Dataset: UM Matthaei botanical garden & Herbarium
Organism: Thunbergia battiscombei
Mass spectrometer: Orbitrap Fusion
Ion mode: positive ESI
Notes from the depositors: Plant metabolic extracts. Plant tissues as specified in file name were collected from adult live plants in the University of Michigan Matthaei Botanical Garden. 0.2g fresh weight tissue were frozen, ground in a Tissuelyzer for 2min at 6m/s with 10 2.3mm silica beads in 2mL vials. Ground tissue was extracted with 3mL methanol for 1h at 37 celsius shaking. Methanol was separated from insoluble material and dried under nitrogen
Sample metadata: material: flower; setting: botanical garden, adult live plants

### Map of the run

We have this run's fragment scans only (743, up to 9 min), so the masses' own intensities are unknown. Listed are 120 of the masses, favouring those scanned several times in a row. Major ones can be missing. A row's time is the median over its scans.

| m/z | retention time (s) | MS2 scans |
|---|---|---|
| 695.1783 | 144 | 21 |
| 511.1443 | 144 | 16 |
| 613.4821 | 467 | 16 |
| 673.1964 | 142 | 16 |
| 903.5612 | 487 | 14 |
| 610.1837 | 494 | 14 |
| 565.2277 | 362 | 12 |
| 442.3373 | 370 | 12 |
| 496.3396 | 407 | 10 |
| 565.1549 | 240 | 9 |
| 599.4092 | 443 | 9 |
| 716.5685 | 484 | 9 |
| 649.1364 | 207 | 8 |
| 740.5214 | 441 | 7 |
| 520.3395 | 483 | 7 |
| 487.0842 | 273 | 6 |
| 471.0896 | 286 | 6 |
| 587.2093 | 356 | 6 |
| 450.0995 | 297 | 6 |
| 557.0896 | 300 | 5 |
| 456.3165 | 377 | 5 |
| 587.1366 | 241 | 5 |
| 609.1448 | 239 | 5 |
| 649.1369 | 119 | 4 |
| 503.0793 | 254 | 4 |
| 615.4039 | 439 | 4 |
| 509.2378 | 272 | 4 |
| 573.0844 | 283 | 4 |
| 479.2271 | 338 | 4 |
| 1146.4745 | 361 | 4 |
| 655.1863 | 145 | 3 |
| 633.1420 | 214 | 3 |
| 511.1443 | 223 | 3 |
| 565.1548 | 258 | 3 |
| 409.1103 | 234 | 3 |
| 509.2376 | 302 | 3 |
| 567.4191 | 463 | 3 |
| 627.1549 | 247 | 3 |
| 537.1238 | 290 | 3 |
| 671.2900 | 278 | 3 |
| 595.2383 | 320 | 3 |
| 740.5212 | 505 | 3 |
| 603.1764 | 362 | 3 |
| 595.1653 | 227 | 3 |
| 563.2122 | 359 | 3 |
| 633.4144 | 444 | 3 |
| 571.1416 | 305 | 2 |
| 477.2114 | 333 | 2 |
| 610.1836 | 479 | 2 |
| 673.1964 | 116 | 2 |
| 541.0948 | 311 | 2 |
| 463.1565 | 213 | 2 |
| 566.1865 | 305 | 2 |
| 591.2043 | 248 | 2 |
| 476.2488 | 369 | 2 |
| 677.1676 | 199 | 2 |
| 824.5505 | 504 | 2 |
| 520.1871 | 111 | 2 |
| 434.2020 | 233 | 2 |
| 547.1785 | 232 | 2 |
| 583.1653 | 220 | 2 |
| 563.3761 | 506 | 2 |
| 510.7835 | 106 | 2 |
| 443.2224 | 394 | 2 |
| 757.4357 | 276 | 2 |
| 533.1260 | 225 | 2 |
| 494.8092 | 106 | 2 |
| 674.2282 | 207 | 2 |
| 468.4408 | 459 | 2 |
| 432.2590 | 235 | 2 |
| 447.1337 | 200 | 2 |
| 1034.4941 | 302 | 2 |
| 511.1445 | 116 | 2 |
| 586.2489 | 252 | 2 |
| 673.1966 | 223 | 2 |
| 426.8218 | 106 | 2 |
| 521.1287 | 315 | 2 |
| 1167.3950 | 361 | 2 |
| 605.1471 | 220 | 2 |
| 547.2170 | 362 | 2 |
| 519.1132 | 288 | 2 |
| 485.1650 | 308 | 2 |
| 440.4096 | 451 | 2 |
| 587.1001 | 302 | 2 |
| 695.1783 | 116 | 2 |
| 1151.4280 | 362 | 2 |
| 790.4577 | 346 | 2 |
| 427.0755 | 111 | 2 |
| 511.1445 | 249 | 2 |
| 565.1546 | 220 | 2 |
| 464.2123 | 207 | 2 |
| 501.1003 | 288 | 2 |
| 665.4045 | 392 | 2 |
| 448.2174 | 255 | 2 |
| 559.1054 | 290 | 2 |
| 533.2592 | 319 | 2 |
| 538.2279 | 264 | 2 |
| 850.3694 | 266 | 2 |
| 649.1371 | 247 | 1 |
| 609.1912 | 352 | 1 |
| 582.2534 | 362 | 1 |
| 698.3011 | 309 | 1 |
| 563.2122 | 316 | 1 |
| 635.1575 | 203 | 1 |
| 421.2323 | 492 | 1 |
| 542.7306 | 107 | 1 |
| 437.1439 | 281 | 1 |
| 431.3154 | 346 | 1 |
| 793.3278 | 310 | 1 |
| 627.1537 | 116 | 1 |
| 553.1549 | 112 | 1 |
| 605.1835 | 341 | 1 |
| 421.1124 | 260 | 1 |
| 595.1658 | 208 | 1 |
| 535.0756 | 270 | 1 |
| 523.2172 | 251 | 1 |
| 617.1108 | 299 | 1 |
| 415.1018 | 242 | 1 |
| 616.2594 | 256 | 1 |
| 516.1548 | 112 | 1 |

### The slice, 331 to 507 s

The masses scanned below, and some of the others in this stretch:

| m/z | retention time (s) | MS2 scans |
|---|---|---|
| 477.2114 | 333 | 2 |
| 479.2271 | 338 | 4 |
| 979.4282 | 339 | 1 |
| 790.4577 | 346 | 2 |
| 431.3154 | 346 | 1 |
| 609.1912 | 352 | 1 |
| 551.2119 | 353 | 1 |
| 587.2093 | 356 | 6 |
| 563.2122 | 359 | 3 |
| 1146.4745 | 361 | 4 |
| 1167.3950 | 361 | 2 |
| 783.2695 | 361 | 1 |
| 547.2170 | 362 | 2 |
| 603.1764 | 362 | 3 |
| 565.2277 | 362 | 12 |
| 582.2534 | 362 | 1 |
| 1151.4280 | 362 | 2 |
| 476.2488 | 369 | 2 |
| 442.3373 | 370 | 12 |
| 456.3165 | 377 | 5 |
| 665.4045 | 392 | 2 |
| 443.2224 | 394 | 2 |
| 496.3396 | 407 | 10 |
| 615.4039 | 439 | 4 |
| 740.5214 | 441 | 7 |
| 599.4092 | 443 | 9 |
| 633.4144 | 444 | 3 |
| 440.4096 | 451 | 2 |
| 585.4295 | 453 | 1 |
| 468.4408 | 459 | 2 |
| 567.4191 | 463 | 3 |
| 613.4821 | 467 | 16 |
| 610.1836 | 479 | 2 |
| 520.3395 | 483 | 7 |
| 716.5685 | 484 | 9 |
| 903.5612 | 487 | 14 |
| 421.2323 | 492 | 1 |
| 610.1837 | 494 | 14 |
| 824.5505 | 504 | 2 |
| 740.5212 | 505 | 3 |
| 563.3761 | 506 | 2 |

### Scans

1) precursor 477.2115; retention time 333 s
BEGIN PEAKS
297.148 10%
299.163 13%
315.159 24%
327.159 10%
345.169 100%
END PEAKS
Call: Tentative composition C25H33O9+. Estimated probability 0.74.

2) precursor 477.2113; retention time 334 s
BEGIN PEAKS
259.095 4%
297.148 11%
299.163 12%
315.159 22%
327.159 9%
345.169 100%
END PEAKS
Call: Tentative composition C25H33O9+. Estimated probability 0.74.

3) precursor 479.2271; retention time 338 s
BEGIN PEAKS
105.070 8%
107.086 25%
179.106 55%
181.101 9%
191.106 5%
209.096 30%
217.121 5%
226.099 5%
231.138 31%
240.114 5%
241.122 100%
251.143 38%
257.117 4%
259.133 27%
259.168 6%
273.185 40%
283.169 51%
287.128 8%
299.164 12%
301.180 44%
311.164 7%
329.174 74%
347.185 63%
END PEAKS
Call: The ion is C25H35O9+. Estimated probability 0.92.

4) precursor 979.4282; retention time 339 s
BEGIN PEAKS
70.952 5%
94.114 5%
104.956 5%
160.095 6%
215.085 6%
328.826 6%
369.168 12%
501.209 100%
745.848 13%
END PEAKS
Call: The ion is C47H72KO19+. Another ion of the same compound would help confirm this. Estimated probability 0.92.

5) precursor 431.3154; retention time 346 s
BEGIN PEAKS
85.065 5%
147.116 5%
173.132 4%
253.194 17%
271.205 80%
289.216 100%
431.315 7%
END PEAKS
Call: The ion is C27H43O4+. Estimated probability 1.00.

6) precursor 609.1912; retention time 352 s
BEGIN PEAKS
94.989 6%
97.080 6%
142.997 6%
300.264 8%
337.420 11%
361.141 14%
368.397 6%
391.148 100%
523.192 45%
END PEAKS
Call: Losses from the precursor: C3H2O3 to 523.192. Small ions: 142.997 C5H3O5+.

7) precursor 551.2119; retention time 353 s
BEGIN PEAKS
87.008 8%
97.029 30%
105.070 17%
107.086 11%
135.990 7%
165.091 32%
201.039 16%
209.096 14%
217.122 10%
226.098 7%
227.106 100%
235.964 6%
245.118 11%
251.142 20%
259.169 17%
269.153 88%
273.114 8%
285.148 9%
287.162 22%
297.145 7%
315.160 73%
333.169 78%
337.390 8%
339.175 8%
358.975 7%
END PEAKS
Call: Likely formula C27H34O12 ([M+H]+, ion C27H35O12+). Estimated probability 0.82.

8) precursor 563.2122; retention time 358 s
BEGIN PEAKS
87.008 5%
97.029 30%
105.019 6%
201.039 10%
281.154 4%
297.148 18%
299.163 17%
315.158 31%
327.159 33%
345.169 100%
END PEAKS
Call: The ion is C28H35O12+. Estimated probability 0.97.

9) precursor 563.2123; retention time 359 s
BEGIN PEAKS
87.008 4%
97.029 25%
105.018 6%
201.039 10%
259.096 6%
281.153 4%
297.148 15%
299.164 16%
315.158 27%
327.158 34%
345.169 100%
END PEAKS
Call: Likely formula C28H34O12 ([M+H]+, ion C28H35O12+). Estimated probability 0.89.

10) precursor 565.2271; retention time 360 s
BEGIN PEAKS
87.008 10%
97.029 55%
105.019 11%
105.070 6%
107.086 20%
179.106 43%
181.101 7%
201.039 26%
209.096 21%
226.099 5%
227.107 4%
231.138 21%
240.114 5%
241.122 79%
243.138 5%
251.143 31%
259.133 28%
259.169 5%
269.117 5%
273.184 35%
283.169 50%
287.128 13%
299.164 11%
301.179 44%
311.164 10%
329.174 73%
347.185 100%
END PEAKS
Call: Likely formula C28H36O12 ([M+H]+, ion C28H37O12+). Estimated probability 0.92.

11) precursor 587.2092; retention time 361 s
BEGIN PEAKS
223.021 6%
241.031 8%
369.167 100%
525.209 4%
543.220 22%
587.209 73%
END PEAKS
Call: Likely formula C28H36O12 ([M+Na]+, ion C28H36NaO12+). Estimated probability 0.97.

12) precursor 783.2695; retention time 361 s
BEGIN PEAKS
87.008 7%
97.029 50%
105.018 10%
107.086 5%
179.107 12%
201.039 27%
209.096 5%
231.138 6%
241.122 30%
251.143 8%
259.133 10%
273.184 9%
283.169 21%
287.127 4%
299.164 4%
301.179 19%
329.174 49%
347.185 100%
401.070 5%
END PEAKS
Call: Small ions: 105.018 C3H5O4+, 97.029 C5H5O2+.

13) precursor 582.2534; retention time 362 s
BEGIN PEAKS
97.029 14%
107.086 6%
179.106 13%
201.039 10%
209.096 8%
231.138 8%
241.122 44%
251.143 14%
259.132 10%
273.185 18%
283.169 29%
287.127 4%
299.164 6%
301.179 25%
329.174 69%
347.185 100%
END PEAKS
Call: Elutes with scan 10, and together they fit one molecule, C28H36O12, as [M+H]+ there and [M+NH4]+ here. So this ion is probably C28H40NO12+.

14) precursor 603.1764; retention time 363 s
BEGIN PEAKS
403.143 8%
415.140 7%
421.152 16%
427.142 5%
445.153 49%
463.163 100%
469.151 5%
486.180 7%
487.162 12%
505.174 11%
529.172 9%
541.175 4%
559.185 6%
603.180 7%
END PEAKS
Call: Ranked ion formulas (unconfirmed): C30H32N2NaO8S+ 0.10.

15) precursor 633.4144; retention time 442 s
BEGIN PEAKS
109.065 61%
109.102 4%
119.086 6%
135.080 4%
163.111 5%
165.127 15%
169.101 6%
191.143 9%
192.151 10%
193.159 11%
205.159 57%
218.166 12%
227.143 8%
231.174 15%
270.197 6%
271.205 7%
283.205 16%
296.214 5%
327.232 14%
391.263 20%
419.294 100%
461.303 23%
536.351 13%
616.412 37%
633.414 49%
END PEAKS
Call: Tentative composition C40H57O6+. Estimated probability 0.53.
Chance of each structure for C40H56O6 [M+H]+: Persianone, CC1=C(CCc2ccoc2)C2(C)CCCC(C)(C)C2C(=O)C1OC1C(=O)C2C(C)(C)CCCC2(C)C(O)(CCc2ccoc2)C1C, p=0.36; not listed, p=0.64

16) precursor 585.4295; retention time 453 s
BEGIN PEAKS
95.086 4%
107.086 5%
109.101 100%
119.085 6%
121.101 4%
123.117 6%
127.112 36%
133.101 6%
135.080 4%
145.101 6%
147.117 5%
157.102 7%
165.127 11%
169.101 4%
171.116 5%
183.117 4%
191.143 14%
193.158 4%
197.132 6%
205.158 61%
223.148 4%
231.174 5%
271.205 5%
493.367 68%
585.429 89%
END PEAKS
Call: Likely formula C40H56O3 ([M+H]+, ion C40H57O3+). Estimated probability 0.86.
Chance of each structure for C40H56O3 [M+H]+: CC(=O)CCCC(C)(C)C(=O)C=CC(C)=CC=CC(C)=CC=CC=C(C)C=CC=C(C)C=CC12OC1(C)CCCC2(C)C, p=0.08; CC(C#CC1=C(C)CC(O)CC1(C)C)=CCCC(C)=CC=CC=C(C)C=CC=C(C)C=CC12OC1(C)CC(O)CC2(C)C, p=0.07; capsanthin, CC(C=CC=C(C)C=CC(=O)C1(C)CC(O)CC1(C)C)=CC=CC=C(C)C=CC=C(C)C=CC1=C(C)CC(O)CC1(C)C, p=0.05; not listed, p=0.80

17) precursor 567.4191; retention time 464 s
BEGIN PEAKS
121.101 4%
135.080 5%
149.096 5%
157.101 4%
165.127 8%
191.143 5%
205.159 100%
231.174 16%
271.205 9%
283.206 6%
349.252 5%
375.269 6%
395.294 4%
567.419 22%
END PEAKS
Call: Likely formula C40H54O2 ([M+H]+, ion C40H55O2+). Estimated probability 0.93.
Chance of each structure for C40H54O2 [M+H]+: CC(C=CC=CC(C)=CC=CC(C)=C1C=C2C(C)(C)CCCC2(C)O1)=CC=CC(C)=C1C=C2C(C)(C)CCCC2(C)O1, p=0.08; CC(C=CC=C(C)C=CC1=C(C)C(=O)CCC1(C)C)=CC=CC=C(C)C=CC=C(C)C=CC12OC1(C)CCCC2(C)C, p=0.07; CC(C=CC=CC(C)=CC=CC(C)=CC=C1C(C)=C(O)CCC1(C)C)=CC=CC(C)=CC=C1C(C)=C(O)CCC1(C)C, p=0.04; 3'-Hydroxyechinenone, CC(C=CC=C(C)C=CC1=C(C)CC(O)CC1(C)C)=CC=CC=C(C)C=CC=C(C)C=CC1=C(C)C(=O)CCC1(C)C, p=0.03; not listed, p=0.78

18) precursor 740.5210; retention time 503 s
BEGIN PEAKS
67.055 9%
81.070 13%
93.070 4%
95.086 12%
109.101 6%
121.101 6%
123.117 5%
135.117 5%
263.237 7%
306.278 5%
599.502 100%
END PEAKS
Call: Lipid: PE 36:4 (C41H74NO8P, [M+H]+).

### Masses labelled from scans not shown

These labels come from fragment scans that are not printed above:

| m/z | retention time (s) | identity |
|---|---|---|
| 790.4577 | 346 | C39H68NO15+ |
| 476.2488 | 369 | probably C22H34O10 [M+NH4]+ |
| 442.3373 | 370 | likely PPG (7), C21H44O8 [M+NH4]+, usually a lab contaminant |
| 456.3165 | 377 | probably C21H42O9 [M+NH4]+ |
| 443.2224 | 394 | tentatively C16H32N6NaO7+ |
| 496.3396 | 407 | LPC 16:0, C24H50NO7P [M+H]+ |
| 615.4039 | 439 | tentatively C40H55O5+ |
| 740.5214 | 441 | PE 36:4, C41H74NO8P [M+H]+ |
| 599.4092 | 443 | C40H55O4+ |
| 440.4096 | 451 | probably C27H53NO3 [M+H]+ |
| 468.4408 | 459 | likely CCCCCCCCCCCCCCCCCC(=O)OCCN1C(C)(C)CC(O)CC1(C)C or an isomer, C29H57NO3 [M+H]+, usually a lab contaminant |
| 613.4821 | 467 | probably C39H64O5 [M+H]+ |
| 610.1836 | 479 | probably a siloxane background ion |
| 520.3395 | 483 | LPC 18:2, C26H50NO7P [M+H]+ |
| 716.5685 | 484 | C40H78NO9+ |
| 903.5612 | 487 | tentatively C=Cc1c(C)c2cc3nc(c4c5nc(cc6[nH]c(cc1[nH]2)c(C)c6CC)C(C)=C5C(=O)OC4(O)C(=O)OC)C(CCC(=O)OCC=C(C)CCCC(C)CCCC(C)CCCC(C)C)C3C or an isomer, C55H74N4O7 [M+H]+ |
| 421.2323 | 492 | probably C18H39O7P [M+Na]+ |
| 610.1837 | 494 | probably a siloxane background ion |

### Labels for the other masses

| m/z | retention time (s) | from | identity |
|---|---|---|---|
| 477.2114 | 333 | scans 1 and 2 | tentatively C25H33O9+ |
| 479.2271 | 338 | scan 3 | C25H35O9+ |
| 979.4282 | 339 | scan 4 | probably C47H72KO19+ |
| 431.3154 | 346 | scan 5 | C27H43O4+ |
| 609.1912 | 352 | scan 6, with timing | probably [M+2Na-H]+ of the molecule that gives 587.2093 (C28H36O12) |
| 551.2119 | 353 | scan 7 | probably C27H34O12 [M+H]+ |
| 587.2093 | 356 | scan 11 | probably C28H36O12 [M+Na]+ |
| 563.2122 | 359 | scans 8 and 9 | probably C28H34O12 [M+H]+ |
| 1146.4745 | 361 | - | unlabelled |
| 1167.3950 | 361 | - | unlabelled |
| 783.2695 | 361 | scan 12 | unlabelled |
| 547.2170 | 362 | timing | probably [M+H-H2O]+ of the molecule that gives 565.2277 (C28H36O12) |
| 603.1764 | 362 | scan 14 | unlabelled |
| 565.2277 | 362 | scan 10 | probably C28H36O12 [M+H]+ |
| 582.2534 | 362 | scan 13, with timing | probably [M+NH4]+ of the molecule that gives 565.2277 (C28H36O12) |
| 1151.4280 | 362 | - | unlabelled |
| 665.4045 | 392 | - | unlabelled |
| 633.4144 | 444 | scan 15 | tentatively C40H57O6+ |
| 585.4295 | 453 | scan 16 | probably C40H56O3 [M+H]+ |
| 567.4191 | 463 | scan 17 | probably C40H54O2 [M+H]+ |
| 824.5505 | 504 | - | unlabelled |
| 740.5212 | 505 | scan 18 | PE 36:4, C41H74NO8P [M+H]+ |
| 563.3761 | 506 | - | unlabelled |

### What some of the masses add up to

- At 356 s, 2 masses probably come from one molecule, C28H36O12: 587.2093 [M+Na]+ and 609.1912 [M+2Na-H]+.
- At 362 s, 3 masses probably come from one molecule, C28H36O12: 565.2277 [M+H]+, 582.2534 [M+NH4]+ and 547.2170 [M+H-H2O]+.